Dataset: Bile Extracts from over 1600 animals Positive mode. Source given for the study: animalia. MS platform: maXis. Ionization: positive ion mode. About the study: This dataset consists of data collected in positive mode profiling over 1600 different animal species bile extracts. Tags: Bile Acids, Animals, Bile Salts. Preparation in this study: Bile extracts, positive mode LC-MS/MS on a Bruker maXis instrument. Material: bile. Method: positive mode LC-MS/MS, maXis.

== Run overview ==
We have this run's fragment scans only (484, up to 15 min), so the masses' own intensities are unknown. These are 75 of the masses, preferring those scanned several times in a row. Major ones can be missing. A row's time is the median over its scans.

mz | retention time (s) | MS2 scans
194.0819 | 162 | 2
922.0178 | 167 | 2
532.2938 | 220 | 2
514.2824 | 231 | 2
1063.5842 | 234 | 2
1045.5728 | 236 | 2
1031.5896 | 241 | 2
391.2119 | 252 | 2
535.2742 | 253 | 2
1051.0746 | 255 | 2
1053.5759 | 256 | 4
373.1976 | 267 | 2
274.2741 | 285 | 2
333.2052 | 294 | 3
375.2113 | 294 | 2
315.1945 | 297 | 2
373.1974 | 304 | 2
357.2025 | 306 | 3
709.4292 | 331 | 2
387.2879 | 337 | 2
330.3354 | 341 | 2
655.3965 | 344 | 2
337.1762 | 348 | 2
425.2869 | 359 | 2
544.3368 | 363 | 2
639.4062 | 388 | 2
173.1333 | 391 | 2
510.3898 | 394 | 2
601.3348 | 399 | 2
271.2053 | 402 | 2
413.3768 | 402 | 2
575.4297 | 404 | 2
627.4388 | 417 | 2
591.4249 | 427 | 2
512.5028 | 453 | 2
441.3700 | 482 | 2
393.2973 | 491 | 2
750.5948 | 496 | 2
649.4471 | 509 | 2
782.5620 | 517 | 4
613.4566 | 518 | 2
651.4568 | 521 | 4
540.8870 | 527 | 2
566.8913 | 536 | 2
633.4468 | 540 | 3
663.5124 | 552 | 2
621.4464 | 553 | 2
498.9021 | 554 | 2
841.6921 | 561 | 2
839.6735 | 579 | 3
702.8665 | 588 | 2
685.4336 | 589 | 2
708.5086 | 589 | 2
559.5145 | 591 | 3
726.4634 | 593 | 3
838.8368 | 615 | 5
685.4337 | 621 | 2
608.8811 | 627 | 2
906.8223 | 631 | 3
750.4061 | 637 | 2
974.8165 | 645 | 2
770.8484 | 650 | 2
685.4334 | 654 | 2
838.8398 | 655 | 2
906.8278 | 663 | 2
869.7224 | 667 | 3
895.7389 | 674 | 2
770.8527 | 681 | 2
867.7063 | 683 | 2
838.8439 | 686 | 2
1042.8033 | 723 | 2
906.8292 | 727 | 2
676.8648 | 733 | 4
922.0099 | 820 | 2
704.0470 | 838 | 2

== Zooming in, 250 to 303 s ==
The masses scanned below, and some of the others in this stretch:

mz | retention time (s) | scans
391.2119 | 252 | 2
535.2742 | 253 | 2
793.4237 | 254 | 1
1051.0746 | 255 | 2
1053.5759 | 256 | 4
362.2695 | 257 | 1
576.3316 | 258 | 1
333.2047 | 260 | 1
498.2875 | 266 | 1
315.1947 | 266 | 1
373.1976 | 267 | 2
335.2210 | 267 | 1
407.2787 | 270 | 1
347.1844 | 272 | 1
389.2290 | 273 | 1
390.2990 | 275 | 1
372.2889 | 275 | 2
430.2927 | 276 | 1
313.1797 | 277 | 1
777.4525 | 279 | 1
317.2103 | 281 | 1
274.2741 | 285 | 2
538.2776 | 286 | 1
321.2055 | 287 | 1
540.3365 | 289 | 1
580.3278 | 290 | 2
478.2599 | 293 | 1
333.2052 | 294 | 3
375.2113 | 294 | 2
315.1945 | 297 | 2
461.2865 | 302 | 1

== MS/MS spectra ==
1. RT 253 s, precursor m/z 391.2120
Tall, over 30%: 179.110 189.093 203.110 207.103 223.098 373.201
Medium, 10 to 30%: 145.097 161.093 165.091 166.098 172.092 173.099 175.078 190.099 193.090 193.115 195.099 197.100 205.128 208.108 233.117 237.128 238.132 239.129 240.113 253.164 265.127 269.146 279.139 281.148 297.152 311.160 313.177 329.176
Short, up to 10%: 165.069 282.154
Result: No formula scored well. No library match.

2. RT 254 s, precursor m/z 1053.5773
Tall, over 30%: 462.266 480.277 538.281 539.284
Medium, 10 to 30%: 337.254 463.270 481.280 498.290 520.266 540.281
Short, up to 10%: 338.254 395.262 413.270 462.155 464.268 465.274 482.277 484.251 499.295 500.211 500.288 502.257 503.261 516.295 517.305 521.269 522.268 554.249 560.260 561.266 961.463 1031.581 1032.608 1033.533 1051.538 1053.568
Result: Composition C52H90N2NaO14S2+; not identified further.

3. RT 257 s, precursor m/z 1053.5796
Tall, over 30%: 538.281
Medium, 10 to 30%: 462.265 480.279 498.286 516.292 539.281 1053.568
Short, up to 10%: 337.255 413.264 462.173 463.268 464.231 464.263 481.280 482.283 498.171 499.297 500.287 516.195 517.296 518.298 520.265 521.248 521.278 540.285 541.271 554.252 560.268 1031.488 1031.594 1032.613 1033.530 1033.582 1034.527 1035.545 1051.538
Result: Composition C52H90N2NaO14S2+; not identified further. Much of the strong signal is not assigned to this ion.

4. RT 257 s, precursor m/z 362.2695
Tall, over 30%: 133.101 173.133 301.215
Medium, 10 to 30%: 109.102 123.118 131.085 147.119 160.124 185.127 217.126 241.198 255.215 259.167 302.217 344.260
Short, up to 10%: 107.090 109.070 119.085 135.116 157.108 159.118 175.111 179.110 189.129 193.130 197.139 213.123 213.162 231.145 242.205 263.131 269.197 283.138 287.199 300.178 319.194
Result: Composition C22H36NO3+; not identified further.
Annotated peaks:
  m/z 344.260 C22H34NO2+ (H2O lost)
  m/z 301.215 C20H29O2+ (C2H7NO lost)
  m/z 287.199 C19H27O2+ (C3H9NO lost)
  m/z 241.198 C18H25+
  m/z 189.129 C13H17O+
  m/z 175.111 C12H15O+
  m/z 173.133 C13H17+
  m/z 159.118 C12H15+
  m/z 135.116 C10H15+
  m/z 133.101 C10H13+
  m/z 131.085 C10H11+
  m/z 123.118 C9H15+
  m/z 119.085 C9H11+
  m/z 109.102 C8H13+

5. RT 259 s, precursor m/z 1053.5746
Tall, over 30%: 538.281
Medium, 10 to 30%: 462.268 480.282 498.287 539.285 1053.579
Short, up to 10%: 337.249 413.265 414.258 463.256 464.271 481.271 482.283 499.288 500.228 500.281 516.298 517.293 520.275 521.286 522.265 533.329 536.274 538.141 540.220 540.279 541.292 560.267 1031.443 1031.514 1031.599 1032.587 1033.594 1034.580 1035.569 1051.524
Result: Composition C52H90N2NaO14S2+; not identified further. Much of the strong signal is not assigned to this ion.

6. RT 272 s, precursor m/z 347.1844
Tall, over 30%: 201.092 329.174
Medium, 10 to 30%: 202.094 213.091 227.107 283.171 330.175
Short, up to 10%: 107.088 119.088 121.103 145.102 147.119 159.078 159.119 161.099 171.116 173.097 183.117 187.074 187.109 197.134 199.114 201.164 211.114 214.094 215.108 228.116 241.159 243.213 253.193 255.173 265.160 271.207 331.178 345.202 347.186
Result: Composition C20H27O5+; not identified further. Class: Prenol lipids.
Annotated peaks:
  m/z 347.186 C20H27O5+ (precursor)
  m/z 329.174 C20H25O4+ (H2O lost)
  m/z 283.171 C19H23O2+ (CH2O2 + H2O lost)
  m/z 265.160 C19H21O+
  m/z 241.159 C17H21O+
  m/z 227.107 C15H15O2+
  m/z 215.108 C14H15O2+
  m/z 213.091 C14H13O2+
  m/z 201.164 C15H21+
  m/z 201.092 C13H13O2+
  m/z 197.134 C15H17+
  m/z 121.103 C9H13+

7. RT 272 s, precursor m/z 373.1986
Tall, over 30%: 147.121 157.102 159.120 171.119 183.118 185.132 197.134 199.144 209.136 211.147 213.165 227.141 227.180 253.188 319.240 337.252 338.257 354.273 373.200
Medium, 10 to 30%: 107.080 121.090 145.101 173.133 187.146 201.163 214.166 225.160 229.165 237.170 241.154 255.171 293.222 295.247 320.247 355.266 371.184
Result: Precursor loses C6H10O4 to 227.141, C6H10O5 to 211.147. No formula scored well. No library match.

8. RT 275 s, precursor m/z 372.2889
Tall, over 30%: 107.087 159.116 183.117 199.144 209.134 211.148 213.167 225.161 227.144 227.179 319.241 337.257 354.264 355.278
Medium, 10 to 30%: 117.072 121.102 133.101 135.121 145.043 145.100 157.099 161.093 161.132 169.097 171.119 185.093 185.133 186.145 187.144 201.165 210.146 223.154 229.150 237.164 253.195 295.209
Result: Composition C24H38NO2+; not identified further. A better scan would help confirm this.

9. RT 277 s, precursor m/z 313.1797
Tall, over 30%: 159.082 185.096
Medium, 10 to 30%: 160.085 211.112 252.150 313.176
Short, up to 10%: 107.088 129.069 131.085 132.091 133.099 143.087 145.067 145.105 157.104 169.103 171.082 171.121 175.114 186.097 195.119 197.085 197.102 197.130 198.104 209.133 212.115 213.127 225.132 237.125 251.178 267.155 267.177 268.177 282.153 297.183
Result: Composition C20H25O3+; not identified further. Class: Prenol lipids.
Annotated peaks:
  m/z 267.177 C19H23O+ (CH2O2 lost)
  m/z 251.178 C19H23+ (CH2O3 lost)
  m/z 211.112 C15H15O+
  m/z 209.133 C16H17+
  m/z 195.119 C15H15+
  m/z 185.096 C13H13O+
  m/z 169.103 C13H13+
  m/z 159.082 C11H11O+
  m/z 143.087 C11H11+
  m/z 131.085 C10H11+
  m/z 129.069 C10H9+

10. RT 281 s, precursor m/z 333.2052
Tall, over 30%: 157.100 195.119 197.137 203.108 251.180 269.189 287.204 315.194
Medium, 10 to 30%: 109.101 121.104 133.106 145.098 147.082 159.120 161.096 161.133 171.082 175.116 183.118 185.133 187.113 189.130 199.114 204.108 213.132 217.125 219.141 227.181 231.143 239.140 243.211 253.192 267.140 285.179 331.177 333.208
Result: C20H29O4+; most likely C20H28O4 as [M+H]+. No structure assigned.
Annotated peaks:
  m/z 333.208 C20H29O4+ (precursor)
  m/z 315.194 C20H27O3+ (H2O lost)
  m/z 269.189 C19H25O+ (CH2O2 + H2O lost)
  m/z 267.140 C18H19O2+
  m/z 251.180 C19H23+
  m/z 243.211 C18H27+ (C2H2O4 lost)
  m/z 227.181 C17H23+
  m/z 217.125 C14H17O2+
  m/z 203.108 C13H15O2+
  m/z 199.114 C14H15O+
  m/z 187.113 C13H15O+
  m/z 185.133 C14H17+
  m/z 183.118 C14H15+
  m/z 171.082 C12H11O+
  m/z 161.133 C12H17+
  m/z 161.096 C11H13O+
  m/z 157.100 C12H13+
  m/z 147.082 C10H11O+
  m/z 109.101 C8H13+

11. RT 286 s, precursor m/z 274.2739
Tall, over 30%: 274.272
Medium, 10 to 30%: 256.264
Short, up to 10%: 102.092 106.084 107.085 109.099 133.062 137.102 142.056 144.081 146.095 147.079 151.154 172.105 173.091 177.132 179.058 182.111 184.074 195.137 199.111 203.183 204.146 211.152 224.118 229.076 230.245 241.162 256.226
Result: Precursor loses H2O to 256.264. Ranked ion formulas (unconfirmed): C16H36NO2+, score 0.51. If right, neutral C16H35NO2, [M+H]+. Assuming C16H36NO2+: assigned ions: 256.264 C16H34NO+, 107.085 C8H11+, 102.092 C5H12NO+. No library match.

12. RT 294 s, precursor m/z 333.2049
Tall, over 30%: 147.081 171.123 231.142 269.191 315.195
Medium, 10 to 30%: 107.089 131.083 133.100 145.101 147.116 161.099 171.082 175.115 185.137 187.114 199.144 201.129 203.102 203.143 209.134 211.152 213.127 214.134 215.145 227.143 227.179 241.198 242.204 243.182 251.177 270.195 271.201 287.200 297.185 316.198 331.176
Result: C20H29O4+; most likely C20H28O4 as [M+H]+. No structure assigned.
Annotated peaks:
  m/z 315.195 C20H27O3+ (H2O lost)
  m/z 297.185 C20H25O2+ (2 H2O lost)
  m/z 287.200 C19H27O2+ (CH2O2 lost)
  m/z 269.191 C19H25O+ (CH2O2 + H2O lost)
  m/z 227.179 C17H23+
  m/z 227.143 C16H19O+
  m/z 215.145 C15H19O+
  m/z 213.127 C15H17O+
  m/z 203.143 C14H19O+
  m/z 201.129 C14H17O+
  m/z 187.114 C13H15O+
  m/z 171.082 C12H11O+
  m/z 147.116 C11H15+
  m/z 147.081 C10H11O+
  m/z 145.101 C11H13+

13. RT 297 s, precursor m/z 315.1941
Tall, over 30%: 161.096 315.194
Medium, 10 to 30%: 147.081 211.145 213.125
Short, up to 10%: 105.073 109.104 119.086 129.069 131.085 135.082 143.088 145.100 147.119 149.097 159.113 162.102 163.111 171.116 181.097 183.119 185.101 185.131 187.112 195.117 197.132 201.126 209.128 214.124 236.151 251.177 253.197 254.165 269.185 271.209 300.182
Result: This mass peaks at the same time as that of scan 10, and together they fit one molecule, C20H28O4, as [M+H]+ there and [M+H-H2O]+ here. That would make the ion C20H27O3+.
Chance of each structure for C20H26O3 [M+H]+:
  C=CC1(C)C=C2CCC3C(C)(C(=O)O)CCCC3(C)C2=CC1=O (in silico): 0.10
  12-Oxograndiflorenic acid, C=C1CC23CCC4C(C)(C(=O)O)CCCC4(C)C2=CC(=O)C1C3: 0.10
  other: 0.80
Annotated peaks:
  m/z 315.194 C20H27O3+ (precursor)
  m/z 271.209 C19H27O+ (CO2 lost)
  m/z 253.197 C19H25+ (CH2O3 lost)
  m/z 201.126 C14H17O+
  m/z 197.132 C15H17+
  m/z 195.117 C15H15+
  m/z 187.112 C13H15O+
  m/z 171.116 C13H15+
  m/z 163.111 C11H15O+
  m/z 161.096 C11H13O+
  m/z 149.097 C10H13O+
  m/z 147.081 C10H11O+
  m/z 145.100 C11H13+
  m/z 135.082 C9H11O+
  m/z 131.085 C10H11+
  m/z 129.069 C10H9+
  m/z 119.086 C9H11+

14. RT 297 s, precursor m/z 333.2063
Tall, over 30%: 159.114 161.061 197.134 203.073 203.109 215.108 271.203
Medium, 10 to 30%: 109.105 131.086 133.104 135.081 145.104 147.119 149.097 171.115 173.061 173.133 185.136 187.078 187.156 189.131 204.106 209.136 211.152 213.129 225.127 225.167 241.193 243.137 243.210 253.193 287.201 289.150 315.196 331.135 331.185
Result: C20H29O4+; most likely C20H28O4 as [M+H]+. No structure assigned.

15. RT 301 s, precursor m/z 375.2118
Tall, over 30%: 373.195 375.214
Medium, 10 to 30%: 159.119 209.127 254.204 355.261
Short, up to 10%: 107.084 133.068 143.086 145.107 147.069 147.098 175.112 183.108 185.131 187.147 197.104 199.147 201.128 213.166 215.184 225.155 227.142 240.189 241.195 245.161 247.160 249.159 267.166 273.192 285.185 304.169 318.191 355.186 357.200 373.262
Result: Best ion formula, uncertain: C20H32NaO5+. Much of the strong signal is not assigned to this ion.

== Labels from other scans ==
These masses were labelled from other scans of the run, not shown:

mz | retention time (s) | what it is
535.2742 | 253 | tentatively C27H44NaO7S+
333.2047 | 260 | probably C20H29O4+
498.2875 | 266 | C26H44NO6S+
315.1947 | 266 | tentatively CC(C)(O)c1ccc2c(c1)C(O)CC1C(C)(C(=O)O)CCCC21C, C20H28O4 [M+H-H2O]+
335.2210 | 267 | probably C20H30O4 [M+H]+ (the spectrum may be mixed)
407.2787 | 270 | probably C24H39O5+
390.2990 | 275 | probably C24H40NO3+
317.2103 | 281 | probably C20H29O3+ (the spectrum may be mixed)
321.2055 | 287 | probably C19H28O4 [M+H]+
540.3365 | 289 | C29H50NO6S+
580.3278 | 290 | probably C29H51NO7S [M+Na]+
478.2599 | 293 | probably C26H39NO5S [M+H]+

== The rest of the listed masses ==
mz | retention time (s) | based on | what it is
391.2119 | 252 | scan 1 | unlabelled
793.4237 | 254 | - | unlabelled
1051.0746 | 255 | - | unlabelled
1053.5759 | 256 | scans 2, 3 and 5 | probably C52H90N2NaO14S2+
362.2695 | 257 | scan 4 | C22H36NO3+
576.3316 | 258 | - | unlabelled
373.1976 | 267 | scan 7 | unlabelled
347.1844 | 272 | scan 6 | C20H27O5+
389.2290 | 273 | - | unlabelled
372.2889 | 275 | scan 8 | probably C24H38NO2+
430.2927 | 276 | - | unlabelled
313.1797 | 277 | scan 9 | C20H25O3+
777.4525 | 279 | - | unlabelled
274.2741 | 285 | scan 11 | unlabelled
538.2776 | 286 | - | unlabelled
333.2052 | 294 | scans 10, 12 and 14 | probably C20H28O4 [M+H]+
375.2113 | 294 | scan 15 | tentatively C20H32NaO5+ (the spectrum may be mixed)
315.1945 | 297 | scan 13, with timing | probably [M+H-H2O]+ of the molecule that gives 333.2052 (C20H28O4)
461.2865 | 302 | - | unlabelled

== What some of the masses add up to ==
- At 294 s, 2 masses probably come from one molecule, C20H28O4: 333.2052 [M+H]+ and 315.1945 [M+H-H2O]+.